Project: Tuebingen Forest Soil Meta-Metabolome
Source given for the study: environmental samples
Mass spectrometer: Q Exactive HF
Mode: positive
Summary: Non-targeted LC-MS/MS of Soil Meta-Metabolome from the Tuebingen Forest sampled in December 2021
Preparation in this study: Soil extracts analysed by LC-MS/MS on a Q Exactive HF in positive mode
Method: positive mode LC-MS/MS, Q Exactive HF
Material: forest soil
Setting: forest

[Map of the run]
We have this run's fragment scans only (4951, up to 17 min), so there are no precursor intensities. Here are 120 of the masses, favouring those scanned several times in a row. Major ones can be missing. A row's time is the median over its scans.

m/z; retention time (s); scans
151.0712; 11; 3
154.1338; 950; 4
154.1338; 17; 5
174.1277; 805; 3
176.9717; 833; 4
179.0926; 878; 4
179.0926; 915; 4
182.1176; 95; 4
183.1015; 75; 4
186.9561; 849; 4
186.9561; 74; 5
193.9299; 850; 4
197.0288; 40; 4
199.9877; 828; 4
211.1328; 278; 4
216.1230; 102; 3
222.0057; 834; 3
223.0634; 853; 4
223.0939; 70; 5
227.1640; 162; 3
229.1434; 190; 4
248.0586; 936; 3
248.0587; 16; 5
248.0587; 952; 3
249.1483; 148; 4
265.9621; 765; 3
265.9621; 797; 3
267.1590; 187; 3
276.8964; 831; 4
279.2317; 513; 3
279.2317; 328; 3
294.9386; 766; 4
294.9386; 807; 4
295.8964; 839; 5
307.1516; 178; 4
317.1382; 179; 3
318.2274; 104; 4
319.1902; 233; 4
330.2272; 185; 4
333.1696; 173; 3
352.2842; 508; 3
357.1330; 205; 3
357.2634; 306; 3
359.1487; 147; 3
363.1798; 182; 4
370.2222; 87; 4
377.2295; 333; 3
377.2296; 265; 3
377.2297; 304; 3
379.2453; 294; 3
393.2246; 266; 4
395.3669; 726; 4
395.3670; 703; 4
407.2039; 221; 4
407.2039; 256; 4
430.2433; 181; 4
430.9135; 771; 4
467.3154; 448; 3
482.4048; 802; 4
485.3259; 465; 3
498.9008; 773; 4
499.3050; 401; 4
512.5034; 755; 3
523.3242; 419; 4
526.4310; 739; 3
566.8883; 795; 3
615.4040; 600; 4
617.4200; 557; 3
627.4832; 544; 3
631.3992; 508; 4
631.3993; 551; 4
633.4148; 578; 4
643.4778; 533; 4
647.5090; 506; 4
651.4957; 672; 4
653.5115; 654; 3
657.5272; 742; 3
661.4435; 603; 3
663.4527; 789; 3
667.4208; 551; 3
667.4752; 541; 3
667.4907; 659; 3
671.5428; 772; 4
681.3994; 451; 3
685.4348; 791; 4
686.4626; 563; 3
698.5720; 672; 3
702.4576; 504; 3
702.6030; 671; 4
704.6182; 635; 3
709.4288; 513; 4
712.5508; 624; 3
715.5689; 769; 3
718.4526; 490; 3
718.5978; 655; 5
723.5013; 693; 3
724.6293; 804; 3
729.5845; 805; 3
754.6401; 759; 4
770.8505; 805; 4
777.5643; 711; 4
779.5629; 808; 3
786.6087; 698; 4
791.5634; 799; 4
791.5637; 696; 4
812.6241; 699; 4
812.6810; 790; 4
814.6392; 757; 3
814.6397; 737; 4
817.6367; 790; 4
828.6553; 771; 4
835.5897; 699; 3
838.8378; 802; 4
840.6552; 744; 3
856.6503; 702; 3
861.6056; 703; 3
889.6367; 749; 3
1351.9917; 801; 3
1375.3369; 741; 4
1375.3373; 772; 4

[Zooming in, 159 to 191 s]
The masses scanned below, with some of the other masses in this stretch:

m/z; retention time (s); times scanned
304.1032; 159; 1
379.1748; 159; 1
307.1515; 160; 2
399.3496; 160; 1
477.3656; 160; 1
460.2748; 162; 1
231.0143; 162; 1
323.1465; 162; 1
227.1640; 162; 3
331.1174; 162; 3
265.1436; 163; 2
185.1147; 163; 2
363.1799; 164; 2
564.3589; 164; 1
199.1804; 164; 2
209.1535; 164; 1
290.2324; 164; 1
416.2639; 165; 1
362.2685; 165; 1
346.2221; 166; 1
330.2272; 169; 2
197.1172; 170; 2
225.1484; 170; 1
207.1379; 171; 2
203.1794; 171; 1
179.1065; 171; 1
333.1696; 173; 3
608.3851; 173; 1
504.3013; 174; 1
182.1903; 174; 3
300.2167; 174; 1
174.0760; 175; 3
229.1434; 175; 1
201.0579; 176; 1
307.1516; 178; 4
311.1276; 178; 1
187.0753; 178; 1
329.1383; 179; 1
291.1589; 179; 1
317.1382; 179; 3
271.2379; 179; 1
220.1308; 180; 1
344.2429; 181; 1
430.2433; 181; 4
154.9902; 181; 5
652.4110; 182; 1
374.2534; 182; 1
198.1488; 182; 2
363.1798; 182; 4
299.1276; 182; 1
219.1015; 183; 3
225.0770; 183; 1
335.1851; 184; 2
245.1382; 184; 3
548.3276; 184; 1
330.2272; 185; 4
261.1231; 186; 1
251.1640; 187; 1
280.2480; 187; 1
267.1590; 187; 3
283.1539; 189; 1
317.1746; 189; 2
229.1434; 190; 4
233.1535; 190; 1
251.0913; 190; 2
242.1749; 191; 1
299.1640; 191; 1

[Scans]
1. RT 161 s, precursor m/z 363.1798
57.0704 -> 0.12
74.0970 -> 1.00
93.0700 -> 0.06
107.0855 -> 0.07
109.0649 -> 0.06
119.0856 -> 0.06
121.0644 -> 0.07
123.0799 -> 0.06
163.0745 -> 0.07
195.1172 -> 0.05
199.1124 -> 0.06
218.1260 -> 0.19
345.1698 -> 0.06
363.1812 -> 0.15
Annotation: Ion formula probably C20H27O6+. Some main peaks are unassigned, so the spectrum may be mixed.

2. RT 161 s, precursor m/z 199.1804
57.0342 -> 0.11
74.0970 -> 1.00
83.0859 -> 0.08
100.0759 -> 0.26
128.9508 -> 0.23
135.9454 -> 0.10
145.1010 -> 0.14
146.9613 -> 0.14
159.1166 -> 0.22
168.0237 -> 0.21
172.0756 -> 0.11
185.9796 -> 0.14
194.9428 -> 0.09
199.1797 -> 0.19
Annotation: Likely formula C11H22N2O ([M+H]+, ion C11H23N2O+). (p = 0.89).
Peak assignments: 57.0342 = C3H5O+ (loss of C8H18N2); 74.0970 = C4H12N+ (loss of C7H11NO); 83.0859 = C6H11+ (loss of C5H12N2O); 100.0759 = C5H10NO+ (loss of C6H13N); 199.1797 = precursor
Structure candidates for C11H22N2O [M+H]+, most likely first: 3-cyclohexyl-1,1-diethylurea, CCN(CC)C(=O)NC1CCCCC1, p=45%; something else, p=55%

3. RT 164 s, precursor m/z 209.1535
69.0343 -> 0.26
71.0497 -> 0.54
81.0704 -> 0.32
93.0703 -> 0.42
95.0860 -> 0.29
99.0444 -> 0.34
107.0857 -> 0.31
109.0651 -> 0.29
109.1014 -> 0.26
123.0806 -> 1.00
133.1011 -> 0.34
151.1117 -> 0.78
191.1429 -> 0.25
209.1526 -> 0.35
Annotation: Likely formula C13H20O2 ([M+H]+, ion C13H21O2+). (p = 0.78).
Peak assignments: 69.0343 = C4H5O+ (loss of C9H16O); 71.0497 = C4H7O+ (loss of C9H14O); 81.0704 = C6H9+ (loss of C7H12O2); 93.0703 = C7H9+ (loss of C6H12O2); 95.0860 = C7H11+ (loss of C6H10O2); 99.0444 = C5H7O2+ (loss of C8H14); 107.0857 = C8H11+ (loss of C5H10O2); 109.0651 = C7H9O+ (loss of C6H12O); 109.1014 = C8H13+ (loss of C5H8O2); 123.0806 = C8H11O+ (loss of C5H10O); 151.1117 = C10H15O+ (loss of C3H6O); 191.1429 = C13H19O+ (loss of H2O); 209.1526 = precursor
Structure candidates for C13H20O2 [M+H]+, most likely first: CC(=O)C=CC12OC1(C)CCCC2(C)C, p=11%; 3,5,5-trimethyl-4-(3-oxobutyl)cyclohex-2-en-1-one, CC(=O)CCC1C(C)=CC(=O)CC1(C)C, p=9%; something else, p=80%

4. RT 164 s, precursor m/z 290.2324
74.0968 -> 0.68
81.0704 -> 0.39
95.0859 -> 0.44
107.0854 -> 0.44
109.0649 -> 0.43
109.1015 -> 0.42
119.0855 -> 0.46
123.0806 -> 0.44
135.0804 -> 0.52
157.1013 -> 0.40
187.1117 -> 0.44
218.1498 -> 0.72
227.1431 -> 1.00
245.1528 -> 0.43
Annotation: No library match. Formula: undetermined. Small ions: 81.0704 C6H9+, 74.0968 C4H12N+.

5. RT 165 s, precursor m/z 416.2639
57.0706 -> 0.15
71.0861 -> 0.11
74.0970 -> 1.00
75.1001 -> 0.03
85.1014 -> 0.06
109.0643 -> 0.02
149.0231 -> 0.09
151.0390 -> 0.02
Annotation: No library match. Formula: undetermined. Small ions: 149.0231 C8H5O3+, 85.1014 C6H13+, 71.0861 C5H11+.

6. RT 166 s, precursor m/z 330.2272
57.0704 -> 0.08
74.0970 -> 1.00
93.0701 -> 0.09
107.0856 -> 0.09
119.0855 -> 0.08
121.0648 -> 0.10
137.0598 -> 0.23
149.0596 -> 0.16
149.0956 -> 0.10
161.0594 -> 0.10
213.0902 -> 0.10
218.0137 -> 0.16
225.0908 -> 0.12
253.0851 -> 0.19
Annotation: Ion formula probably C17H32NO5+. (p = 0.86).
Peak assignments: 57.0704 = C4H9+; 93.0701 = C7H9+; 107.0856 = C8H11+; 119.0855 = C9H11+; 121.0648 = C8H9O+; 137.0598 = C8H9O2+; 149.0596 = C9H9O2+; 161.0594 = C10H9O2+

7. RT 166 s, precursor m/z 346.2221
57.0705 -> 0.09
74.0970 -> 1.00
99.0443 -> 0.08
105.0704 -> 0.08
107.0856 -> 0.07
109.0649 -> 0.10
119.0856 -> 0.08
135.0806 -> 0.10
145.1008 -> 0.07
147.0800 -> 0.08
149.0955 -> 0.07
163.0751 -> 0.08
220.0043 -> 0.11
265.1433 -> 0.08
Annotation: Ion formula probably C17H32NO6+. (p = 0.59).
Peak assignments: 57.0705 = C4H9+; 74.0970 = C4H12N+; 99.0443 = C5H7O2+; 105.0704 = C8H9+; 107.0856 = C8H11+; 109.0649 = C7H9O+; 119.0856 = C9H11+; 135.0806 = C9H11O+; 147.0800 = C10H11O+; 163.0751 = C10H11O2+; 265.1433 = C15H21O4+

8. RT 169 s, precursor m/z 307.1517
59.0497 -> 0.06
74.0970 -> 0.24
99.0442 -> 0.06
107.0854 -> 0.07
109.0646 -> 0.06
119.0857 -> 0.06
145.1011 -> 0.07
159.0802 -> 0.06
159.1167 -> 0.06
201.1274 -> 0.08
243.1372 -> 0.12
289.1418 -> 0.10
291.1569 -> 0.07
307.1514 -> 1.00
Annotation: Ion formula probably C15H24NaO5+. This scan alone may not settle the call. (p = 0.83).
Peak assignments: 59.0497 = C3H7O+; 99.0442 = C5H7O2+; 107.0854 = C8H11+; 109.0646 = C7H9O+ (loss of C8H15NaO4); 119.0857 = C9H11+ (loss of C6H13NaO5); 159.0802 = C11H11O+; 201.1274 = C14H17O+; 289.1418 = C15H22NaO4+ (loss of H2O); 307.1514 = precursor

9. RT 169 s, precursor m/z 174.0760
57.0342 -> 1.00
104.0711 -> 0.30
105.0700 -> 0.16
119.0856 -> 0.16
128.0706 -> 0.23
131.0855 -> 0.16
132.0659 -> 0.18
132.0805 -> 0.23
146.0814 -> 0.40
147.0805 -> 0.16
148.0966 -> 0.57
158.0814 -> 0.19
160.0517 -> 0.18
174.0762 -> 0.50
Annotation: Ion formula C7H12NO4+; adduct and structure open. (p = 0.98).
Peak assignments: 57.0342 = C3H5O+ (loss of C4H7NO3); 104.0711 = C4H10NO2+ (loss of C3H2O2); 128.0706 = C6H10NO2+ (loss of CH2O2); 132.0659 = C5H10NO3+ (loss of C2H2O); 146.0814 = C6H12NO3+ (loss of CO); 174.0762 = precursor

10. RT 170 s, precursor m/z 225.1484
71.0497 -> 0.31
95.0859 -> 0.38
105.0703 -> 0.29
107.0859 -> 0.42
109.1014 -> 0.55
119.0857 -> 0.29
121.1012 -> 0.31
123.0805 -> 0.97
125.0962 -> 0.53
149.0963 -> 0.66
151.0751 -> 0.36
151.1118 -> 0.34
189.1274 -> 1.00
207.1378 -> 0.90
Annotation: Likely formula C13H20O3 ([M+H]+, ion C13H21O3+). (p = 0.91).
Peak assignments: 71.0497 = C4H7O+ (loss of C9H14O2); 95.0859 = C7H11+ (loss of C6H10O3); 105.0703 = C8H9+ (loss of C5H12O3); 107.0859 = C8H11+ (loss of C5H10O3); 109.1014 = C8H13+ (loss of C5H8O3); 119.0857 = C9H11+ (loss of C4H10O3); 123.0805 = C8H11O+ (loss of C5H10O2); 125.0962 = C8H13O+ (loss of C5H8O2); 151.0751 = C9H11O2+ (loss of C4H10O); 151.1118 = C10H15O+ (loss of C3H6O2); 189.1274 = C13H17O+ (loss of 2 H2O); 207.1378 = C13H19O2+ (loss of H2O)

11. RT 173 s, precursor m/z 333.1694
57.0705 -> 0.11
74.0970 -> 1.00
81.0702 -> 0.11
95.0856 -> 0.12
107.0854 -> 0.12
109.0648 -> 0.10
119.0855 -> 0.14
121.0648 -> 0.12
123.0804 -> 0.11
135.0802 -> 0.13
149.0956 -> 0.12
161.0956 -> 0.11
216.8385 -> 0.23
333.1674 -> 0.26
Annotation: Likely formula C19H24O5 ([M+H]+, ion C19H25O5+). (p = 0.76).
Peak assignments: 57.0705 = C4H9+; 81.0702 = C6H9+; 95.0856 = C7H11+; 107.0854 = C8H11+; 109.0648 = C7H9O+; 119.0855 = C9H11+; 121.0648 = C8H9O+; 123.0804 = C8H11O+; 135.0802 = C9H11O+ (loss of C10H14O4); 161.0956 = C11H13O+ (loss of C8H12O4); 333.1674 = precursor

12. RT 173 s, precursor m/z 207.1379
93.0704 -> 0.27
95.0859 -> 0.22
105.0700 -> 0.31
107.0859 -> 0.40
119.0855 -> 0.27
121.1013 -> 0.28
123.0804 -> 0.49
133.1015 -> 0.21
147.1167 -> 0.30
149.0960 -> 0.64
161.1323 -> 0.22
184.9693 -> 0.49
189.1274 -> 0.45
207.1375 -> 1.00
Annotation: Elutes with scan 10, and the two masses fit one molecule, C13H20O3, as [M+H]+ there and [M+H-H2O]+ here. The ion is then C13H19O2+.
Peak assignments: 93.0704 = C7H9+ (loss of C6H10O2); 95.0859 = C7H11+ (loss of C6H8O2); 105.0700 = C8H9+ (loss of C5H10O2); 107.0859 = C8H11+ (loss of C5H8O2); 119.0855 = C9H11+ (loss of C4H8O2); 123.0804 = C8H11O+ (loss of C5H8O); 161.1323 = C12H17+ (loss of CH2O2); 189.1274 = C13H17O+ (loss of H2O); 207.1375 = precursor

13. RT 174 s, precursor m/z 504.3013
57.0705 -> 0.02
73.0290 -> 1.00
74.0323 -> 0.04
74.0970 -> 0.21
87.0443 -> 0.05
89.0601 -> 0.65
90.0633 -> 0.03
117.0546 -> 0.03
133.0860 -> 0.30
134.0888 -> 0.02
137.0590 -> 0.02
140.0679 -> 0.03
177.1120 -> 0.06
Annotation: Ion formula C21H46NO12+; adduct and structure open. (p = 0.97). Class: Carboxylic acids and derivatives.
Peak assignments: 73.0290 = C3H5O2+; 87.0443 = C4H7O2+; 89.0601 = C4H9O2+; 177.1120 = C8H17O4+

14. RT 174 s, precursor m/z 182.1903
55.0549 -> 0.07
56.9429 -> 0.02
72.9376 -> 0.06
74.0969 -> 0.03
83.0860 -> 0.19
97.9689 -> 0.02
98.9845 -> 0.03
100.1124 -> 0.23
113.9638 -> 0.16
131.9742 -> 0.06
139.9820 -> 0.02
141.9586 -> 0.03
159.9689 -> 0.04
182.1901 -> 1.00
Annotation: Ion formula C12H24N+; adduct and structure open. (p = 1.00). Class: Organonitrogen compounds.
Peak assignments: 55.0549 = C4H7+ (loss of C8H17N); 74.0969 = C4H12N+ (loss of C8H12); 83.0860 = C6H11+ (loss of C6H13N); 100.1124 = C6H14N+ (loss of C6H10); 182.1901 = precursor

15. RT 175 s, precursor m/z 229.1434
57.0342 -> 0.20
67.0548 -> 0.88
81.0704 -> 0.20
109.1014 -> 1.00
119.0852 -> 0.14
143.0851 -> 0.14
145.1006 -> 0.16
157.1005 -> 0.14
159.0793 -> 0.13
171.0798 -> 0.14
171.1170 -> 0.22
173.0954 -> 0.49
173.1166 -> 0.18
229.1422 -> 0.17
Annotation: Ion formula C12H21O4+; adduct and structure open. (p = 0.91).
Peak assignments: 57.0342 = C3H5O+ (loss of C9H16O3); 67.0548 = C5H7+ (loss of C7H14O4); 81.0704 = C6H9+ (loss of C6H12O4); 109.1014 = C8H13+ (loss of C4H8O4); 119.0852 = C9H11+; 143.0851 = C11H11+; 229.1422 = precursor

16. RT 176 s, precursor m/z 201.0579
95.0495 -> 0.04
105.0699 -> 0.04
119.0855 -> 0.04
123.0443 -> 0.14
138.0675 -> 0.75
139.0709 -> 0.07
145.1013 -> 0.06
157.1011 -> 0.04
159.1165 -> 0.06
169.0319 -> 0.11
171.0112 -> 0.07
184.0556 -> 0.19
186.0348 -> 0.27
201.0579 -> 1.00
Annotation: Likely formula C9H12O3S ([M+H]+, ion C9H13O3S+). (p = 0.95).
Peak assignments: 95.0495 = C6H7O+ (loss of C3H6O2S); 105.0699 = C8H9+ (loss of CH4O3S); 119.0855 = C9H11+ (loss of H2O3S); 123.0443 = C7H7O2+ (loss of C2H6OS); 138.0675 = C8H10O2+•; 169.0319 = C8H9O2S+ (loss of CH4O); 171.0112 = C7H7O3S+ (loss of C2H6); 184.0556 = C9H12O2S+•; 186.0348 = C8H10O3S+•; 201.0579 = precursor

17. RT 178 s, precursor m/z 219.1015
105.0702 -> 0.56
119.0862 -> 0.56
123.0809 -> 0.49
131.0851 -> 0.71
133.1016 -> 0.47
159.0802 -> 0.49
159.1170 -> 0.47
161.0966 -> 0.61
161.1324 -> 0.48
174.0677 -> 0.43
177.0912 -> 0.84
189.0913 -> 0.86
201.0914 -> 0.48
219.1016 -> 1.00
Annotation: Ion formula C13H15O3+; adduct and structure open. (p = 0.99).
Peak assignments: 105.0702 = C8H9+ (loss of C5H6O3); 119.0862 = C9H11+ (loss of C4H4O3); 123.0809 = C8H11O+ (loss of C5H4O2); 159.0802 = C11H11O+ (loss of C2H4O2); 161.0966 = C11H13O+ (loss of C2H2O2); 174.0677 = C11H10O2+•; 177.0912 = C11H13O2+ (loss of C2H2O); 189.0913 = C12H13O2+ (loss of CH2O); 201.0914 = C13H13O2+ (loss of H2O); 219.1016 = precursor

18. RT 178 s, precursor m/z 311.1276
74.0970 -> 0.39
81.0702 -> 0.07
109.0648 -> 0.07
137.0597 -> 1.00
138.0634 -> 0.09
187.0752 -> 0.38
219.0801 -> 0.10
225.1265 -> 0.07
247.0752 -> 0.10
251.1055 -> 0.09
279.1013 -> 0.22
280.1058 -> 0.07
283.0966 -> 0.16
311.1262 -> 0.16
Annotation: Ion formula C19H19O4+; adduct and structure open. (p = 0.96).
Peak assignments: 81.0702 = C6H9+; 109.0648 = C7H9O+; 137.0597 = C8H9O2+ (loss of C11H10O2); 187.0752 = C12H11O2+ (loss of C7H8O2); 219.0801 = C16H11O+ (loss of C3H8O3); 247.0752 = C17H11O2+; 279.1013 = C18H15O3+ (loss of CH4O); 283.0966 = C17H15O4+ (loss of C2H4); 311.1262 = precursor

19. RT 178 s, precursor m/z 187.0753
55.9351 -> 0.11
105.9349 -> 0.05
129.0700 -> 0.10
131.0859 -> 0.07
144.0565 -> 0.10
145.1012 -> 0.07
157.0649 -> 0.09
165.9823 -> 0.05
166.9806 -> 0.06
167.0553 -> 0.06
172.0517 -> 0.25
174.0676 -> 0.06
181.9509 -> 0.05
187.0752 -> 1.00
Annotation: Ion formula C12H11O2+; adduct and structure open.

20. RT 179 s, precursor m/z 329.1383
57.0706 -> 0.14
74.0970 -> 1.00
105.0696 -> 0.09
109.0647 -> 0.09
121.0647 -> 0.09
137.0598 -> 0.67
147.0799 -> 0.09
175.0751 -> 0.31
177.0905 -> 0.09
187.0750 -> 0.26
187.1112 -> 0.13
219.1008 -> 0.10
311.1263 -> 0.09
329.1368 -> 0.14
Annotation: Ion formula C19H21O5+; adduct and structure open. (p = 0.91).
Peak assignments: 57.0706 = C4H9+; 105.0696 = C8H9+; 109.0647 = C7H9O+; 121.0647 = C8H9O+; 137.0598 = C8H9O2+ (loss of C11H12O3); 147.0799 = C10H11O+ (loss of C9H10O4); 175.0751 = C11H11O2+ (loss of C8H10O3); 177.0905 = C11H13O2+ (loss of C8H8O3); 187.0750 = C12H11O2+ (loss of C7H10O3); 187.1112 = C13H15O+ (loss of C6H6O4); 329.1368 = precursor

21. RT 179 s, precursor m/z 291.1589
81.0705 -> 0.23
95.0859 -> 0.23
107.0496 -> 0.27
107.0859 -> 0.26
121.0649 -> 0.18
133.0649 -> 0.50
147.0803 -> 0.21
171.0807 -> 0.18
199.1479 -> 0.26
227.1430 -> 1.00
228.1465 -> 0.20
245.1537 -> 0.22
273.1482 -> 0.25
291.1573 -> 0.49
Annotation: Ion formula C17H23O4+; adduct and structure open. (p = 0.99).
Peak assignments: 81.0705 = C6H9+; 95.0859 = C7H11+ (loss of C10H12O4); 107.0496 = C7H7O+ (loss of C10H16O3); 107.0859 = C8H11+ (loss of C9H12O4); 121.0649 = C8H9O+ (loss of C9H14O3); 133.0649 = C9H9O+ (loss of C8H14O3); 147.0803 = C10H11O+ (loss of C7H12O3); 171.0807 = C12H11O+ (loss of C5H12O3); 199.1479 = C15H19+ (loss of C2H4O4); 227.1430 = C16H19O+ (loss of CH2O2 + H2O); 245.1537 = C16H21O2+ (loss of CH2O2); 273.1482 = C17H21O3+ (loss of H2O); 291.1573 = precursor

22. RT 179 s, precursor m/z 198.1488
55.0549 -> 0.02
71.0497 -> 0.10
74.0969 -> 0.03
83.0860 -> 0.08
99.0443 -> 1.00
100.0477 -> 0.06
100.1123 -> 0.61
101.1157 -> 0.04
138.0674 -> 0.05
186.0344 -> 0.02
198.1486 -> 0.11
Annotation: Ion formula C11H20NO2+; adduct and structure open. (p = 1.00).
Peak assignments: 71.0497 = C4H7O+ (loss of C7H13NO); 83.0860 = C6H11+ (loss of C5H9NO2); 99.0443 = C5H7O2+ (loss of C6H13N); 100.1123 = C6H14N+ (loss of C5H6O2); 198.1486 = precursor

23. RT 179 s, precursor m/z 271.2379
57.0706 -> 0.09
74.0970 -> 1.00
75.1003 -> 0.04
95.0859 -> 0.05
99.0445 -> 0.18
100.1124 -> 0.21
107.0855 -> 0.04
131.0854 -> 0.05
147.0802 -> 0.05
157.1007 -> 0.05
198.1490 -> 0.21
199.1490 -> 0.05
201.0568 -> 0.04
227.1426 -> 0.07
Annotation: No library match. Formula: undetermined. Small ions: 100.1124 C6H14N+, 99.0445 C5H7O2+.

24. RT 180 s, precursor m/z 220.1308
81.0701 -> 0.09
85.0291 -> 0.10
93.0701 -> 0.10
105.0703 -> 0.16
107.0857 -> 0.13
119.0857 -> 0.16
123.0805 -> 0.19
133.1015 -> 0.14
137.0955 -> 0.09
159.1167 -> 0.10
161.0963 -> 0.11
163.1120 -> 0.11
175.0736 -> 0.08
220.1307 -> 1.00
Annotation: Ion formula C11H19NNaO2+; adduct and structure open. Another ion of the same compound would help confirm this. (p = 0.95).
Peak assignments: 81.0701 = C6H9+ (loss of C5H10NNaO2); 85.0291 = C4H5O2+ (loss of C7H14NNa); 93.0701 = C7H9+ (loss of C4H10NNaO2); 105.0703 = C8H9+; 107.0857 = C8H11+ (loss of C3H8NNaO2); 119.0857 = C9H11+; 123.0805 = C8H11O+ (loss of C3H8NNaO); 137.0955 = C9H13O+ (loss of C2H6NNaO); 161.0963 = C11H13O+; 163.1120 = C11H15O+; 175.0736 = C9H12NaO2+ (loss of C2H7N); 220.1307 = precursor

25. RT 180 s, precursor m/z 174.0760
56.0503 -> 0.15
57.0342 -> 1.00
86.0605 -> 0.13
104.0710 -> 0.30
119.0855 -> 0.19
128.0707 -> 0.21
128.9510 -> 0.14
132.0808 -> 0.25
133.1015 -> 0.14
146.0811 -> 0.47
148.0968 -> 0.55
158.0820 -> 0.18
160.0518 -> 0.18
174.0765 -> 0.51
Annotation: Ion formula C7H12NO4+; adduct and structure open. (p = 0.98).
Peak assignments: 56.0503 = C3H6N+ (loss of C4H6O4); 57.0342 = C3H5O+ (loss of C4H7NO3); 86.0605 = C4H8NO+ (loss of C3H4O3); 104.0710 = C4H10NO2+ (loss of C3H2O2); 128.0707 = C6H10NO2+ (loss of CH2O2); 146.0811 = C6H12NO3+ (loss of CO); 174.0765 = precursor

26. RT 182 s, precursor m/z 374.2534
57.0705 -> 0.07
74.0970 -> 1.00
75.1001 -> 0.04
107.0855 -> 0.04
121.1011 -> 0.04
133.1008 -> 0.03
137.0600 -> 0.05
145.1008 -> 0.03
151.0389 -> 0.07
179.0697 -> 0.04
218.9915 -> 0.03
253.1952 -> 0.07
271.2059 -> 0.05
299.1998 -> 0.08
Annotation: Ion formula probably C19H36NO6+. The call may need more than this one scan. (p = 0.70).
Peak assignments: 57.0705 = C4H9+; 107.0855 = C8H11+; 137.0600 = C8H9O2+; 151.0389 = C8H7O3+

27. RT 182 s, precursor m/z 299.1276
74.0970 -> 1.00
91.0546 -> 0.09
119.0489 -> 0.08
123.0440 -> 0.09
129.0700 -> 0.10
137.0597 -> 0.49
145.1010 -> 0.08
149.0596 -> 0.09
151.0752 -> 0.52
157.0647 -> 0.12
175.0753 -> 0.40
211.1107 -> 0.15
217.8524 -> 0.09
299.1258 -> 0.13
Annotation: Likely formula C18H18O4 ([M+H]+, ion C18H19O4+). (p = 0.84).
Peak assignments: 91.0546 = C7H7+; 119.0489 = C8H7O+ (loss of C10H12O3); 123.0440 = C7H7O2+ (loss of C11H12O2); 129.0700 = C10H9+ (loss of C8H10O4); 137.0597 = C8H9O2+ (loss of C10H10O2); 149.0596 = C9H9O2+ (loss of C9H10O2); 151.0752 = C9H11O2+ (loss of C9H8O2); 157.0647 = C11H9O+ (loss of C7H10O3); 175.0753 = C11H11O2+ (loss of C7H8O2); 299.1258 = precursor

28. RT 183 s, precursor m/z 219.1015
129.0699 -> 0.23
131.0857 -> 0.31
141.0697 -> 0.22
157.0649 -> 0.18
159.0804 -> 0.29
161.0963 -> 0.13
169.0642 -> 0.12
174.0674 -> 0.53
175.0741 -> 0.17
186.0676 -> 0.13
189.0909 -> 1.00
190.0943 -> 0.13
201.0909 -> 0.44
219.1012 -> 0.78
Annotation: Ion formula C13H15O3+; adduct and structure open. (p = 1.00).
Peak assignments: 129.0699 = C10H9+ (loss of C3H6O3); 141.0697 = C11H9+ (loss of C2H6O3); 157.0649 = C11H9O+ (loss of C2H6O2); 159.0804 = C11H11O+ (loss of C2H4O2); 161.0963 = C11H13O+ (loss of C2H2O2); 169.0642 = C12H9O+; 174.0674 = C11H10O2+•; 186.0676 = C12H10O2+•; 189.0909 = C12H13O2+ (loss of CH2O); 201.0909 = C13H13O2+ (loss of H2O); 219.1012 = precursor

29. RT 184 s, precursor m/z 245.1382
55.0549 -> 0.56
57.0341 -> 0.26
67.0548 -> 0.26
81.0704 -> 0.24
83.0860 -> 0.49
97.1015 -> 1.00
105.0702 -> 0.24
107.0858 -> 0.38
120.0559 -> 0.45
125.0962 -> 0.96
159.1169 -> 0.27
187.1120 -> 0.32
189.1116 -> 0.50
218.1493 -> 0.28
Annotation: Ion formula C12H21O5+; adduct and structure open. (p = 0.95).
Peak assignments: 55.0549 = C4H7+ (loss of C8H14O5); 57.0341 = C3H5O+ (loss of C9H16O4); 67.0548 = C5H7+ (loss of C7H14O5); 81.0704 = C6H9+ (loss of C6H12O5); 83.0860 = C6H11+ (loss of C6H10O5); 97.1015 = C7H13+ (loss of C5H8O5); 105.0702 = C8H9+; 107.0858 = C8H11+ (loss of C4H10O5); 125.0962 = C8H13O+ (loss of C4H8O4); 189.1116 = C9H17O4+ (loss of C3H4O)

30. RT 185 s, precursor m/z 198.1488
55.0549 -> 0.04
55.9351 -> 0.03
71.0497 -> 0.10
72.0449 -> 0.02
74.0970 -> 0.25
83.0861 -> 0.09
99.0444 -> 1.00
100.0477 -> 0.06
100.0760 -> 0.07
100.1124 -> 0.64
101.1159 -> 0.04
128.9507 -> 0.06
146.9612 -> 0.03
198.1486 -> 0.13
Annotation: Likely formula C11H19NO2 ([M+H]+, ion C11H20NO2+). (p = 0.92).
Peak assignments: 71.0497 = C4H7O+ (loss of C7H13NO); 74.0970 = C4H12N+ (loss of C7H8O2); 83.0861 = C6H11+ (loss of C5H9NO2); 99.0444 = C5H7O2+ (loss of C6H13N); 100.0760 = C5H10NO+ (loss of C6H10O); 100.1124 = C6H14N+ (loss of C5H6O2); 198.1486 = precursor
Structure candidates for C11H19NO2 [M+H]+, most likely first: N-cyclohexyl-4-oxopentanamide, CC(=O)CCC(=O)NC1CCCCC1, p=36%; something else, p=64%

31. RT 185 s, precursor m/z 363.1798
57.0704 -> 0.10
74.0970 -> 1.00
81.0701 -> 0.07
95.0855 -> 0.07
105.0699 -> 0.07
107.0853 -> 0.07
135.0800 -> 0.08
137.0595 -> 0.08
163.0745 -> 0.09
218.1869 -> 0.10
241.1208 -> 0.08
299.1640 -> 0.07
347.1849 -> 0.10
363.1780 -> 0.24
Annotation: Ion formula C20H27O6+; adduct and structure open. Some main peaks are unassigned, so the spectrum may be mixed.

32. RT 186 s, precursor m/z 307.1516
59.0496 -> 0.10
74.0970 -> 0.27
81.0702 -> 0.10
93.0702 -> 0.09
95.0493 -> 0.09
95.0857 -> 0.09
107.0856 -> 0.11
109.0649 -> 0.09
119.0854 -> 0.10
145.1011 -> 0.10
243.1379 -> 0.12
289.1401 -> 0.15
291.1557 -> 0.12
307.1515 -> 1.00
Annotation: Likely formula C15H24O5 ([M+Na]+, ion C15H24NaO5+). (p = 0.76).
Peak assignments: 59.0496 = C3H7O+; 81.0702 = C6H9+; 93.0702 = C7H9+; 95.0493 = C6H7O+; 95.0857 = C7H11+; 107.0856 = C8H11+; 109.0649 = C7H9O+ (loss of C8H15NaO4); 119.0854 = C9H11+ (loss of C6H13NaO5); 307.1515 = precursor

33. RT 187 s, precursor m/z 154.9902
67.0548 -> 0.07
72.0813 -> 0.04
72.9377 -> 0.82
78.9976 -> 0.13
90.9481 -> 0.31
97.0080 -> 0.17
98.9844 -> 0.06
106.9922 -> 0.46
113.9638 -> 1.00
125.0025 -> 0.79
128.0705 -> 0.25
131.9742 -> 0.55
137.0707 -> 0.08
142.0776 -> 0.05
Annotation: Reads as iron adduct ion (FeC4H7N2O+). (p = 0.90)

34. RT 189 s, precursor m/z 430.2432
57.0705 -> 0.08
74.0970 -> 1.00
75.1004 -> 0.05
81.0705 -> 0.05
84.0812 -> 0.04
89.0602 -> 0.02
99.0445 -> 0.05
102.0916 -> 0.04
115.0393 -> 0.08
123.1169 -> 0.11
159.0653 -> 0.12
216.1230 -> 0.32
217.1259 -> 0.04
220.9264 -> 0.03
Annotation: Tentatively COC(=O)CCC(=O)OCCN1C(C)(C)CC(OC(=O)CCC(=O)OC)CC1(C)C or a related isomer (C21H35NO8, [M+H]+). (p = 0.51).
Peak assignments: 57.0705 = C4H9+; 74.0970 = C4H12N+; 81.0705 = C6H9+; 84.0812 = C5H10N+; 99.0445 = C5H7O2+; 102.0916 = C5H12NO+; 115.0393 = C5H7O3+; 159.0653 = C7H11O4+; 216.1230 = C10H18NO4+

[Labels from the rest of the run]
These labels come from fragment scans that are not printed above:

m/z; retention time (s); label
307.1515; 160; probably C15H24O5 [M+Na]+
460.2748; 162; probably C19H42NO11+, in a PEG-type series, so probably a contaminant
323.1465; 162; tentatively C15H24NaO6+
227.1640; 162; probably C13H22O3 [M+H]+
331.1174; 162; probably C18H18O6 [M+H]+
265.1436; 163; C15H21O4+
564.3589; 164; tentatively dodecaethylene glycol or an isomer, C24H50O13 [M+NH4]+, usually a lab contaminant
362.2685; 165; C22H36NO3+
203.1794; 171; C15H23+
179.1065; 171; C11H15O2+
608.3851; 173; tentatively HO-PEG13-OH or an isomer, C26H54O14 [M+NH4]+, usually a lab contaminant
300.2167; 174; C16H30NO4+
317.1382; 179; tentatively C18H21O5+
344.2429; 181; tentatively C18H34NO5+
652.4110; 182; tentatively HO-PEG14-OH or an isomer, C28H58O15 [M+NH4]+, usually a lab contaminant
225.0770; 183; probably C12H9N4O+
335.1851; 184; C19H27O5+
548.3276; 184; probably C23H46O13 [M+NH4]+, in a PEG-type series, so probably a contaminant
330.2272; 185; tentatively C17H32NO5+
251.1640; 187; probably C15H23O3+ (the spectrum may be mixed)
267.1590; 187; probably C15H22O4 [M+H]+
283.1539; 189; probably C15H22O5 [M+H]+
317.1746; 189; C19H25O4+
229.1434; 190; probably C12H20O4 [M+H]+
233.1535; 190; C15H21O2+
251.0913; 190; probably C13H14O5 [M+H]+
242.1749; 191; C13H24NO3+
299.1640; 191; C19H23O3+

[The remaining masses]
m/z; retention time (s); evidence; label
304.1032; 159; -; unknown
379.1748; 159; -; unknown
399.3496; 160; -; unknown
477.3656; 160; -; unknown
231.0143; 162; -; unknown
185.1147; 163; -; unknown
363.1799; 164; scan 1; tentatively C20H27O6+ (the spectrum may be mixed)
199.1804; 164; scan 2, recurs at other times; probably C11H22N2O [M+H]+ (perhaps background, or a peak's tail)
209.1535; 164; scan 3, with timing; probably [M+H-H2O]+ of the molecule that gives 227.1640 (C13H22O3)
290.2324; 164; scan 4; unknown
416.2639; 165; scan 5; unknown
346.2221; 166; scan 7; tentatively C17H32NO6+
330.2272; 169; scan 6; tentatively C17H32NO5+
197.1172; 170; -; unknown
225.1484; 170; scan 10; probably C13H20O3 [M+H]+
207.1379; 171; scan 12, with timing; probably [M+H-H2O]+ of the molecule that gives 225.1484 (C13H20O3)
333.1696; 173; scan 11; probably C19H24O5 [M+H]+
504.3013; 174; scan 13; C21H46NO12+, in a PEG-type series, so probably a contaminant
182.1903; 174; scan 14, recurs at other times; C12H24N+ (perhaps background, or a peak's tail)
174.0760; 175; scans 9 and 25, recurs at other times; C7H12NO4+ (perhaps background, or a peak's tail)
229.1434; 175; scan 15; C12H21O4+
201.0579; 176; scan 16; probably C9H12O3S [M+H]+
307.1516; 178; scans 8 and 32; probably C15H24O5 [M+Na]+
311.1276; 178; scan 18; C19H19O4+
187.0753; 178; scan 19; probably C12H11O2+
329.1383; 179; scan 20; C19H21O5+
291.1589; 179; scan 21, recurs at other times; C17H23O4+ (perhaps background, or a peak's tail)
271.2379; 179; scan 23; unknown
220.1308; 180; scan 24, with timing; probably [M+Na]+ of the molecule that gives 198.1488 (C11H19NO2)
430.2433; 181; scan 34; tentatively COC(=O)CCC(=O)OCCN1C(C)(C)CC(OC(=O)CCC(=O)OC)CC1(C)C or an isomer, C21H35NO8 [M+H]+, usually a lab contaminant
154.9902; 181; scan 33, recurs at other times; probably an iron adduct ion (perhaps background, or a peak's tail)
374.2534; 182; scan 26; tentatively C19H36NO6+
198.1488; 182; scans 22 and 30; probably C11H19NO2 [M+H]+
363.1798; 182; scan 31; probably C20H27O6+ (the spectrum may be mixed)
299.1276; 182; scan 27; probably C18H18O4 [M+H]+
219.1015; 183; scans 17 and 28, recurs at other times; C13H15O3+ (perhaps background, or a peak's tail)
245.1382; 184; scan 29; C12H21O5+
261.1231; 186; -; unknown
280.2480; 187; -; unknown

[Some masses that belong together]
- At 162 s, 2 masses probably come from one molecule, C13H22O3: 227.1640 [M+H]+ and 209.1535 [M+H-H2O]+.
- At 170 s, 2 masses probably come from one molecule, C13H20O3: 225.1484 [M+H]+ and 207.1379 [M+H-H2O]+.
- At 182 s, 2 masses probably come from one molecule, C11H19NO2: 198.1488 [M+H]+ and 220.1308 [M+Na]+.